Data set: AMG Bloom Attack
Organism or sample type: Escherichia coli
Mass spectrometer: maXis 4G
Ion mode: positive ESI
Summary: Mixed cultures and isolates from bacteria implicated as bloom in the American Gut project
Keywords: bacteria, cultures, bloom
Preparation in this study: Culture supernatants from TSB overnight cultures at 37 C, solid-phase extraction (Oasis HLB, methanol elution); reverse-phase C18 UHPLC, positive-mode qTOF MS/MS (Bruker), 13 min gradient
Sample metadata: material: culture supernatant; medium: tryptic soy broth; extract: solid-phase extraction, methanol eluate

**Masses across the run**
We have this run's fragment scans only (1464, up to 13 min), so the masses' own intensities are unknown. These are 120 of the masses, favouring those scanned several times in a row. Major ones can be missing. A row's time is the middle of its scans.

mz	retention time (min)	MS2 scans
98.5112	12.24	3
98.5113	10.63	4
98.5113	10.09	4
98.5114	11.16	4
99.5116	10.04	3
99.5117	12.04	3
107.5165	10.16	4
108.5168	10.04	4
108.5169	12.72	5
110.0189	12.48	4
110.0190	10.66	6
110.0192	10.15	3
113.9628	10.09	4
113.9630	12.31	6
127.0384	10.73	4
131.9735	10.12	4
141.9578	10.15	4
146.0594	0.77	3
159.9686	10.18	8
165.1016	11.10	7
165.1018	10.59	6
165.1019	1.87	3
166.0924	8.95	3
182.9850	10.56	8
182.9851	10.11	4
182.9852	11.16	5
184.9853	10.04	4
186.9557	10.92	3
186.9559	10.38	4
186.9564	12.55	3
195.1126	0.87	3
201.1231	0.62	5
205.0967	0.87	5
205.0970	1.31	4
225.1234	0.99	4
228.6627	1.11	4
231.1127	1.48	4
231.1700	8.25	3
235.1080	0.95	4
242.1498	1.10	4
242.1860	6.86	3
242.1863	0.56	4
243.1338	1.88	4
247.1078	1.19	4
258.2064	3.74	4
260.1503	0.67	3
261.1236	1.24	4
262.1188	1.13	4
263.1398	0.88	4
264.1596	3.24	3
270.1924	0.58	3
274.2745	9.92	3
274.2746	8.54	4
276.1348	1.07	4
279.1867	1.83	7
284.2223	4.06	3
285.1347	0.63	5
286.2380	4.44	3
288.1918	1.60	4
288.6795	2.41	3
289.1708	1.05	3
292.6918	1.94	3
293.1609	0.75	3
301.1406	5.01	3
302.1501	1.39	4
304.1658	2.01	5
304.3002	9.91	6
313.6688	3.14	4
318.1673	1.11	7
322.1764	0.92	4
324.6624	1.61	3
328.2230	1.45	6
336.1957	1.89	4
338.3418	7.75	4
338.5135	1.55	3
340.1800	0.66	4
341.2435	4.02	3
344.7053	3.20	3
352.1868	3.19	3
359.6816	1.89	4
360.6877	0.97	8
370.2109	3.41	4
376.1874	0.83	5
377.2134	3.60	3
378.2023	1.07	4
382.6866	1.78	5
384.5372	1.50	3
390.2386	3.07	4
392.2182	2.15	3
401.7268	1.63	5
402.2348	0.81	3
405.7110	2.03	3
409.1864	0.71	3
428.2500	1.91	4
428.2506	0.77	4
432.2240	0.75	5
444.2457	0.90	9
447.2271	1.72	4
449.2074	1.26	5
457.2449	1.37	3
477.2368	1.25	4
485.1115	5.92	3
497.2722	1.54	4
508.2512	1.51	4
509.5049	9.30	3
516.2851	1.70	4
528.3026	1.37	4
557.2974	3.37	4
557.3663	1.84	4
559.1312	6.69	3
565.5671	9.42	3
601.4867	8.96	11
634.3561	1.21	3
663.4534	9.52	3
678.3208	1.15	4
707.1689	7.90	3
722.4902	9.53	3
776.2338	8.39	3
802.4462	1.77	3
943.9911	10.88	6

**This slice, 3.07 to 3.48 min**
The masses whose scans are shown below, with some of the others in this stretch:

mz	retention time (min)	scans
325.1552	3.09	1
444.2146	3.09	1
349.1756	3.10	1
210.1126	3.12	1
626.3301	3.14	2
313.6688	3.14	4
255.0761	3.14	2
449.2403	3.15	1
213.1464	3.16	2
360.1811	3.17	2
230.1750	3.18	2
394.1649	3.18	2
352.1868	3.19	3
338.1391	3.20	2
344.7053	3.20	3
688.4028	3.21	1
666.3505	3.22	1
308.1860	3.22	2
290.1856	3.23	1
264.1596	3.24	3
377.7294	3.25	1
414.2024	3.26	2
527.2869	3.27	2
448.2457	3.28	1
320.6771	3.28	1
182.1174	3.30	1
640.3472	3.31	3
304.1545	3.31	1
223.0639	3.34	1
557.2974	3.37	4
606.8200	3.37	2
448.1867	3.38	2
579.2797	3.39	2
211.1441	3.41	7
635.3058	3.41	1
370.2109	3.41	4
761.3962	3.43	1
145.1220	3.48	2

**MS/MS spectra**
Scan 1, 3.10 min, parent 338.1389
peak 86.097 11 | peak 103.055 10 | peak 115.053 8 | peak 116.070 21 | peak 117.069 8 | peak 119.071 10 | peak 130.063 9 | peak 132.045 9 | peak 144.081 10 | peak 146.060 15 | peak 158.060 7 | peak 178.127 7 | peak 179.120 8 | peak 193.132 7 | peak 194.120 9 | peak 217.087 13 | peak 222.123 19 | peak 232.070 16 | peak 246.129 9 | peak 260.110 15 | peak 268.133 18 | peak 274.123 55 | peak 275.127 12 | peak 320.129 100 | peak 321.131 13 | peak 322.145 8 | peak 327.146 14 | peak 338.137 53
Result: Tentative composition C20H20NO4+. Estimated probability 0.87.
Assigned peaks: 86.097 C5H12N+; 103.055 C8H7+; 115.053 C9H7+; 116.070 C5H10NO2+; 117.069 C9H9+; 119.071 C5H11O3+; 130.063 C9H8N+; 132.045 C8H6NO+; 144.081 C10H10N+; 146.060 C9H8NO+; 158.060 C10H8NO+; 246.129 C18H16N+ (C2H4O4 lost); 268.133 C17H18NO2+ (C3H2O2 lost); 274.123 C19H16NO+ (CH2O2 + H2O lost); 320.129 C20H18NO3+ (H2O lost); 338.137 C20H20NO4+ precursor

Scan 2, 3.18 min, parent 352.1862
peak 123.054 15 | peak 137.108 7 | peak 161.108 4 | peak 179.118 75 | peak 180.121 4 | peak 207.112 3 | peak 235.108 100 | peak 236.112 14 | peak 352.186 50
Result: Low-mass fragments fit 137.108 C8H13N2+. Formula candidates: C17H26N3O5+ 0.22.

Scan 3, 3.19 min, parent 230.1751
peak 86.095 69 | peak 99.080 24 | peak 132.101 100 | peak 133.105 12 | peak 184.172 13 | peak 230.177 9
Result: C12H24NO3+; most likely C12H23NO3 as [M+H]+. No structure assigned. Estimated probability 0.92. Likely class: Carboxylic acids and derivatives. This scan alone may not settle the call.
Assigned peaks: 86.095 C5H12N+; 99.080 C6H11O+; 132.101 C6H14NO2+ (C6H10O lost)

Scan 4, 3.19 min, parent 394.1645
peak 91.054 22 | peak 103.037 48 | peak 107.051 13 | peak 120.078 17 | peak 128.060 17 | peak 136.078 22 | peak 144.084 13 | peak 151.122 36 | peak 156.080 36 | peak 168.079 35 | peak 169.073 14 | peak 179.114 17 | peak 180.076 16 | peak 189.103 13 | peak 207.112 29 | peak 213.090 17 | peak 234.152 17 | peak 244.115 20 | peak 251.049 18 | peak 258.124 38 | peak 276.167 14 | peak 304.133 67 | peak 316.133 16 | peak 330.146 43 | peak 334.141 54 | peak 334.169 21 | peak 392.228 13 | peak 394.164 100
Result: The ion is C23H24NO5+. This scan alone may not settle the call. Estimated probability 0.93.
Assigned peaks: 91.054 C7H7+; 103.037 C4H7O3+; 156.080 C11H10N+; 168.079 C12H10N+; 213.090 C14H13O2+; 244.115 C11H18NO5+; 304.133 C20H18NO2+ (C3H6O3 lost); 316.133 C21H18NO2+ (C2H6O3 lost); 330.146 C22H20NO2+ (CH2O2 + H2O lost); 334.141 C21H20NO3+ (C2H4O2 lost); 394.164 C23H24NO5+ precursor

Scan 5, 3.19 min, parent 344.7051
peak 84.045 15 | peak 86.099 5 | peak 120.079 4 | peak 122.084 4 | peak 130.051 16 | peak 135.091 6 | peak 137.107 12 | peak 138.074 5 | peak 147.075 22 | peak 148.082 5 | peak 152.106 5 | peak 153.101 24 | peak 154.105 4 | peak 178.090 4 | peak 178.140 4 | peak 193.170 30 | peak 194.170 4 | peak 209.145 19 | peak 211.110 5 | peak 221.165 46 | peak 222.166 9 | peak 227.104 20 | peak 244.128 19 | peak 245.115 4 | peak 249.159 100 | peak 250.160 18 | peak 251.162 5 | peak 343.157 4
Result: Low-mass fragments fit 137.107 C8H13N2+, 84.045 C4H6NO+. Possible markers: 84.045 (glutamate or glutamine fragment).

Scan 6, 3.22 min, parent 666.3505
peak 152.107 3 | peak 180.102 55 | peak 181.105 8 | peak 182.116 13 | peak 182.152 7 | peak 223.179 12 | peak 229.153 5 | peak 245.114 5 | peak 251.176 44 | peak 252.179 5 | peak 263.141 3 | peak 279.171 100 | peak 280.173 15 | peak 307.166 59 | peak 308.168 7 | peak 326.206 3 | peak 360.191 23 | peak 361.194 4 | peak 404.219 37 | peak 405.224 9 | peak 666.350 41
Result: Tentative composition C35H48N5O8+. Estimated probability 0.61.
Assigned peaks: 180.102 C10H14NO2+; 182.116 C10H16NO2+; 182.152 C11H20NO+; 223.179 C13H23N2O+; 229.153 C11H21N2O3+; 666.350 C35H48N5O8+ precursor

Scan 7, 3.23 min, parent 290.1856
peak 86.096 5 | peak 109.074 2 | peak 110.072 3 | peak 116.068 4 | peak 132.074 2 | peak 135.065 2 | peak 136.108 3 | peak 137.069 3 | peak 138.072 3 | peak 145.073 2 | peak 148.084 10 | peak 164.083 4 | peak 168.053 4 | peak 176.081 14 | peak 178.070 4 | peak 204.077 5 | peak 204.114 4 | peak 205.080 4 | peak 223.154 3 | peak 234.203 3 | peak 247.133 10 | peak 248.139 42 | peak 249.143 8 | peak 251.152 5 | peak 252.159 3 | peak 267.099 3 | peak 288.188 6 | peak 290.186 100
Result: Tentative composition C16H24N3O2+. This scan alone may not settle the call. Estimated probability 0.72.
Assigned peaks: 86.096 C5H12N+; 109.074 C6H9N2+; 136.108 C4H14N3O2+; 137.069 C7H9N2O+; 176.081 C9H10N3O+; 204.077 C10H10N3O2+ (C6H14 lost); 248.139 C13H18N3O2+ (C3H6 lost); 290.186 C16H24N3O2+ precursor

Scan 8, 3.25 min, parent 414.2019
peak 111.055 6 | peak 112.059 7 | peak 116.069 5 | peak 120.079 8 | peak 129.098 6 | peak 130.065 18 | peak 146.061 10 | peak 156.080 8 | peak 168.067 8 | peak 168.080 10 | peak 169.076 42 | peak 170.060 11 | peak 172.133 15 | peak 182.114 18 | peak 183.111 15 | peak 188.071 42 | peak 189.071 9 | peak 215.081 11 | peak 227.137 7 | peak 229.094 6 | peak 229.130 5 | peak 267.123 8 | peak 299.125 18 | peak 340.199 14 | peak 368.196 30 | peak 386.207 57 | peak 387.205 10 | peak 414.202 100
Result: C22H28N3O5+; most likely C22H27N3O5 as [M+H]+. No structure assigned. Estimated probability 0.76.
Assigned peaks: 111.055 C5H7N2O+; 116.069 C5H10NO2+; 120.079 C8H10N+; 130.065 C9H8N+; 146.061 C9H8NO+; 156.080 C11H10N+; 168.080 C12H10N+; 169.076 C11H9N2+; 170.060 C11H8NO+; 172.133 C9H18NO2+; 182.114 C5H16N3O4+; 183.111 C9H15N2O2+; 188.071 C11H10NO2+; 215.081 C12H11N2O2+; 227.137 C11H19N2O3+; 267.123 C14H19O5+; 299.125 C18H19O4+; 340.199 C20H26N3O2+ (C2H2O3 lost); 368.196 C21H26N3O3+ (CH2O2 lost); 386.207 C21H28N3O4+ (CO lost); 414.202 C22H28N3O5+ precursor

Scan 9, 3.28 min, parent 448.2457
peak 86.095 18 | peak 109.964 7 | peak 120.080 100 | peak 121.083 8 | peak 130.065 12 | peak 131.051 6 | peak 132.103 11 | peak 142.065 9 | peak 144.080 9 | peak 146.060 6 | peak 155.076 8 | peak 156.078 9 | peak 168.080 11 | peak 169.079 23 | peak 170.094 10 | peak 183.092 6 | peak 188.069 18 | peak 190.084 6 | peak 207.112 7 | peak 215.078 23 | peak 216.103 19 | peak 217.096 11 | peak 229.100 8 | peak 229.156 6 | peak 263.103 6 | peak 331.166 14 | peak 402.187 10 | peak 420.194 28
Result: Low-mass fragments fit 144.080 C10H10N+, 142.065 C10H8N+, 132.103 C6H14NO2+, 130.065 C9H8N+, 86.095 C5H12N+. Possible markers: 86.095 (leucine or isoleucine immonium).

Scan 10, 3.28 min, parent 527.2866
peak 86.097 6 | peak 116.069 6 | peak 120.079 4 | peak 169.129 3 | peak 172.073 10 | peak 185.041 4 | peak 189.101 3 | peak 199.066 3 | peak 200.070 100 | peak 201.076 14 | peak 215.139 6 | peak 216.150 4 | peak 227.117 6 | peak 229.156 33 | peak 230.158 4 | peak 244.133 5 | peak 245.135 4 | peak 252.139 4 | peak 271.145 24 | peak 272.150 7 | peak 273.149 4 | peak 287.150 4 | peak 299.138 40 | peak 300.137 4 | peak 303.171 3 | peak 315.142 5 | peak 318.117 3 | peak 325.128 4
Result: Low-mass fragments fit 116.069 C5H10NO2+, 86.097 C5H12N+.

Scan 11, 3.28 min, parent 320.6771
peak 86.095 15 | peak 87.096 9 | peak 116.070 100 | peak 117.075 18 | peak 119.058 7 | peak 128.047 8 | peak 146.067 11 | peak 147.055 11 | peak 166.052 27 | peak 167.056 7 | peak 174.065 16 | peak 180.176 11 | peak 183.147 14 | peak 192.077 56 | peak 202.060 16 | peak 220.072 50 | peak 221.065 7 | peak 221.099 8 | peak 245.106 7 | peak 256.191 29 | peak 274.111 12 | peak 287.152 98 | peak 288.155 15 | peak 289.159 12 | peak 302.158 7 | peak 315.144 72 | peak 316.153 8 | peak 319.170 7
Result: Low-mass fragments fit 116.070 C5H10NO2+, 86.095 C5H12N+.

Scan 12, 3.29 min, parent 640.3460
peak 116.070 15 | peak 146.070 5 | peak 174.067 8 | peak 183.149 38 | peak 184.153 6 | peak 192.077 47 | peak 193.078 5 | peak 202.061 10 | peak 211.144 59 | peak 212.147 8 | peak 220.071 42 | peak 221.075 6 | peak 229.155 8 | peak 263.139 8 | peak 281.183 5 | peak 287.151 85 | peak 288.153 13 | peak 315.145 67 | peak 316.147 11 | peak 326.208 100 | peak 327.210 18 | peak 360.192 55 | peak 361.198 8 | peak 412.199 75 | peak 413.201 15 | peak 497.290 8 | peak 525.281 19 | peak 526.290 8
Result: C32H46N7O7+; most likely C32H45N7O7 as [M+H]+. No structure assigned. Estimated probability 0.80.
Assigned peaks: 116.070 C5H10NO2+; 146.070 C8H8N3+; 183.149 C10H19N2O+; 192.077 C9H10N3O2+; 202.061 C10H8N3O2+; 211.144 C11H19N2O2+; 220.071 C10H10N3O3+; 229.155 C11H21N2O3+; 263.139 C14H19N2O3+; 412.199 C21H26N5O4+

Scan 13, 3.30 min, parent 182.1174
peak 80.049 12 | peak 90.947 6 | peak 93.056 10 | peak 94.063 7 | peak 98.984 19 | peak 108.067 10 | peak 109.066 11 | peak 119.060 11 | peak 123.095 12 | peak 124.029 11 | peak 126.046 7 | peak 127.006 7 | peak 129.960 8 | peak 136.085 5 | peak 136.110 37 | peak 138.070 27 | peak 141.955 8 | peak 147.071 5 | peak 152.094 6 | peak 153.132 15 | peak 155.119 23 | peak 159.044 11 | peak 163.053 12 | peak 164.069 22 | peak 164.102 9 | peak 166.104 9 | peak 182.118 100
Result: The ion is C10H16NO2+.

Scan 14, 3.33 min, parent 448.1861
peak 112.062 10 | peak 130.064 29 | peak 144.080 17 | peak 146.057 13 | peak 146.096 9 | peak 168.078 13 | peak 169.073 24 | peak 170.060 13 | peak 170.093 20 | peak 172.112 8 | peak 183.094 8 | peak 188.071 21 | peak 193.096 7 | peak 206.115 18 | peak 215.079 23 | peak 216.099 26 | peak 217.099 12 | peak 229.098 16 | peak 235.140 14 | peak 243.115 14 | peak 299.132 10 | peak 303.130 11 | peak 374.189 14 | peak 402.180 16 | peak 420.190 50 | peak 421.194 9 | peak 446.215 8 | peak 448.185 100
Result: Tentative composition C25H26N3O5+. Estimated probability 0.82.
Assigned peaks: 130.064 C9H8N+; 144.080 C10H10N+; 146.096 C10H12N+; 170.060 C11H8NO+; 172.112 C12H14N+; 188.071 C11H10NO2+; 193.096 C10H13N2O2+; 206.115 C12H16NO2+; 215.079 C12H11N2O2+; 216.099 C13H14NO2+; 217.099 C17H13+; 243.115 C19H15+; 303.130 C16H19N2O4+; 402.180 C24H24N3O3+ (CH2O2 lost); 420.190 C24H26N3O4+ (CO lost); 448.185 C25H26N3O5+ precursor

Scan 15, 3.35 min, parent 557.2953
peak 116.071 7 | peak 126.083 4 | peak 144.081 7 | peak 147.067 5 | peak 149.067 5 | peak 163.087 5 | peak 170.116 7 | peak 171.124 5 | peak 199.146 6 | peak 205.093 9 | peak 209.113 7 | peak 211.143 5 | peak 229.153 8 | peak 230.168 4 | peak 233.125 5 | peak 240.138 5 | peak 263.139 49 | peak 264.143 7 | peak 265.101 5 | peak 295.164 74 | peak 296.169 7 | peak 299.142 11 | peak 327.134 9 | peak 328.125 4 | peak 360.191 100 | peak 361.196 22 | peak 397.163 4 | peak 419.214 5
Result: C29H41N4O7+; most likely C29H40N4O7 as [M+H]+. No structure assigned. Estimated probability 0.76.
Assigned peaks: 116.071 C5H10NO2+; 144.081 C10H10N+; 163.087 C9H11N2O+; 170.116 C9H16NO2+; 171.124 C7H15N4O+; 199.146 C15H19+; 205.093 C6H13N4O4+; 209.113 C7H17N2O5+; 211.143 C11H19N2O2+; 229.153 C11H21N2O3+; 240.138 C16H18NO+; 295.164 C15H23N2O4+; 299.142 C22H19O+; 327.134 C18H19N2O4+; 397.163 C23H25O6+; 419.214 C22H31N2O6+

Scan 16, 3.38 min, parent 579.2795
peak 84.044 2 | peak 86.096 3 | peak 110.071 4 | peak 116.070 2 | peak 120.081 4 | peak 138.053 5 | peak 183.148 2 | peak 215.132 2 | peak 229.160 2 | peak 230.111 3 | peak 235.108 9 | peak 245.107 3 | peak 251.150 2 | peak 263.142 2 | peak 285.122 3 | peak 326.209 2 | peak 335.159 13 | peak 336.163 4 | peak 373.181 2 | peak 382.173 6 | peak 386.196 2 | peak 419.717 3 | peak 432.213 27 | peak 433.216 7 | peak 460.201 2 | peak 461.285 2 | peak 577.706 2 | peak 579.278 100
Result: Elutes with scan 15, and the two masses fit one molecule, C29H40N4O7, as [M+H]+ there and [M+Na]+ here. So this ion is probably C29H40N4NaO7+.
Assigned peaks: 84.044 C4H6NO+; 86.096 C5H12N+; 110.071 C5H8N3+; 116.070 C5H10NO2+; 120.081 C8H10N+; 183.148 C10H19N2O+; 229.160 C8H22N4NaO2+; 263.142 C19H19O+; 579.278 C29H40N4NaO7+ precursor

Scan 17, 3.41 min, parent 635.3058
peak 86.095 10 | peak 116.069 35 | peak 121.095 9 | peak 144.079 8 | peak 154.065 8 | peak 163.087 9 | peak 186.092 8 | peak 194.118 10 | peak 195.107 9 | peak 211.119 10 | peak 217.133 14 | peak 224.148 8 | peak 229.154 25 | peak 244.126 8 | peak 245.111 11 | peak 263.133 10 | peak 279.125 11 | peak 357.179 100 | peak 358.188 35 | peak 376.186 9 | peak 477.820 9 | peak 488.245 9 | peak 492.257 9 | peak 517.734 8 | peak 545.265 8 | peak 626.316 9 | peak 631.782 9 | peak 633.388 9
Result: Low-mass fragments fit 116.069 C5H10NO2+, 86.095 C5H12N+.

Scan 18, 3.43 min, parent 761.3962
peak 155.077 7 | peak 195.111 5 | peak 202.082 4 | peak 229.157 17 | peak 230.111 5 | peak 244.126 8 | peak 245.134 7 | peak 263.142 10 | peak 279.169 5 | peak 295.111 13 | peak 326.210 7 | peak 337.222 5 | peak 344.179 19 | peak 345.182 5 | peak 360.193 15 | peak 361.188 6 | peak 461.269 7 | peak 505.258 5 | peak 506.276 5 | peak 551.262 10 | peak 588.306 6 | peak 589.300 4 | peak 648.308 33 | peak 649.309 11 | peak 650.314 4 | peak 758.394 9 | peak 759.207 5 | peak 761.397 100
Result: C37H54N8NaO8+; most likely C37H54N8O8 as [M+Na]+. No structure assigned. This ion alone may not settle the call. Estimated probability 0.73.

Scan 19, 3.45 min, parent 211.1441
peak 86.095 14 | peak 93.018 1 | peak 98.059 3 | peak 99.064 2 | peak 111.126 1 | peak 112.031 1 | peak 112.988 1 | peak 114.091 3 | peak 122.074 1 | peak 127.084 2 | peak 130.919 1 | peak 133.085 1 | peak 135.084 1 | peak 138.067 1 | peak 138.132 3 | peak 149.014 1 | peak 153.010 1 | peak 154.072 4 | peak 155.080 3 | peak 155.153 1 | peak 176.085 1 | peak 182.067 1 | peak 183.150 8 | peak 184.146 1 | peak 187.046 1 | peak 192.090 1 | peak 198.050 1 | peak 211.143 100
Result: [M+H]+ of C11H18N2O2; a weak lead is Cyclo(proline-leucine), CC(C)CC1NC(=O)C2CCCN2C1=O or something close to it. Estimated probability 0.57.
Assigned peaks: 86.095 C5H12N+; 98.059 C5H8NO+; 114.091 C6H12NO+ (C5H7NO lost); 155.080 C7H11N2O2+ (C4H8 lost); 155.153 C9H19N2+ (C2O2 lost); 183.150 C10H19N2O+ (CO lost); 211.143 C11H19N2O2+ precursor

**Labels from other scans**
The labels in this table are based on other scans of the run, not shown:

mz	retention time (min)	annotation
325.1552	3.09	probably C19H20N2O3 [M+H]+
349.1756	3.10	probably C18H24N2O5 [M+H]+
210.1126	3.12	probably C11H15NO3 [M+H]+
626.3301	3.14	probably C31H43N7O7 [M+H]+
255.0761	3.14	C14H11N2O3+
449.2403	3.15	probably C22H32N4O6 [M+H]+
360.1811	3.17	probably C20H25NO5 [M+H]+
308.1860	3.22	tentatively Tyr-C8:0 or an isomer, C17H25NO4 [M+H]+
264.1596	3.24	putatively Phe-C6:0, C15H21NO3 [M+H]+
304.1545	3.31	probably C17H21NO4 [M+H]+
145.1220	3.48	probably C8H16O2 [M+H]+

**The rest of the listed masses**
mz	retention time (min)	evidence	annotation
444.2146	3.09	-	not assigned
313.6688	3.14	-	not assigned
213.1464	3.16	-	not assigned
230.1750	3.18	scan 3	probably C12H23NO3 [M+H]+
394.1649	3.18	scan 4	probably C23H24NO5+
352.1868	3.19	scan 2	not assigned
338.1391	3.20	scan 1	tentatively C20H20NO4+
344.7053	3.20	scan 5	not assigned
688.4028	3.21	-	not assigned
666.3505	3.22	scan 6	tentatively C35H48N5O8+
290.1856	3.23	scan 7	tentatively C16H24N3O2+
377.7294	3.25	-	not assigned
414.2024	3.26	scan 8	probably C22H27N3O5 [M+H]+
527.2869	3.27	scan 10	not assigned
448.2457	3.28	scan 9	not assigned
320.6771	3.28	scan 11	not assigned
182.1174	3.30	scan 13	probably C10H16NO2+
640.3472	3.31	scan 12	probably C32H45N7O7 [M+H]+
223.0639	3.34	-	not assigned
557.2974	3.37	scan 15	probably C29H40N4O7 [M+H]+
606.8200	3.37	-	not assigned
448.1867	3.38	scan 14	tentatively C25H26N3O5+
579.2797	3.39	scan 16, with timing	probably [M+Na]+ of the molecule that gives 557.2974 (C29H40N4O7)
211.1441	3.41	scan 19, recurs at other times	tentatively Cyclo(proline-leucine) or an isomer, C11H18N2O2 [M+H]+ (perhaps background, or a peak's tail)
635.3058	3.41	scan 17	not assigned
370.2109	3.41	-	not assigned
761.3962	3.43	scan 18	probably C37H54N8O8 [M+Na]+

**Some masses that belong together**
- At 3.37 min, 2 masses probably come from one molecule, C29H40N4O7: 557.2974 [M+H]+ and 579.2797 [M+Na]+.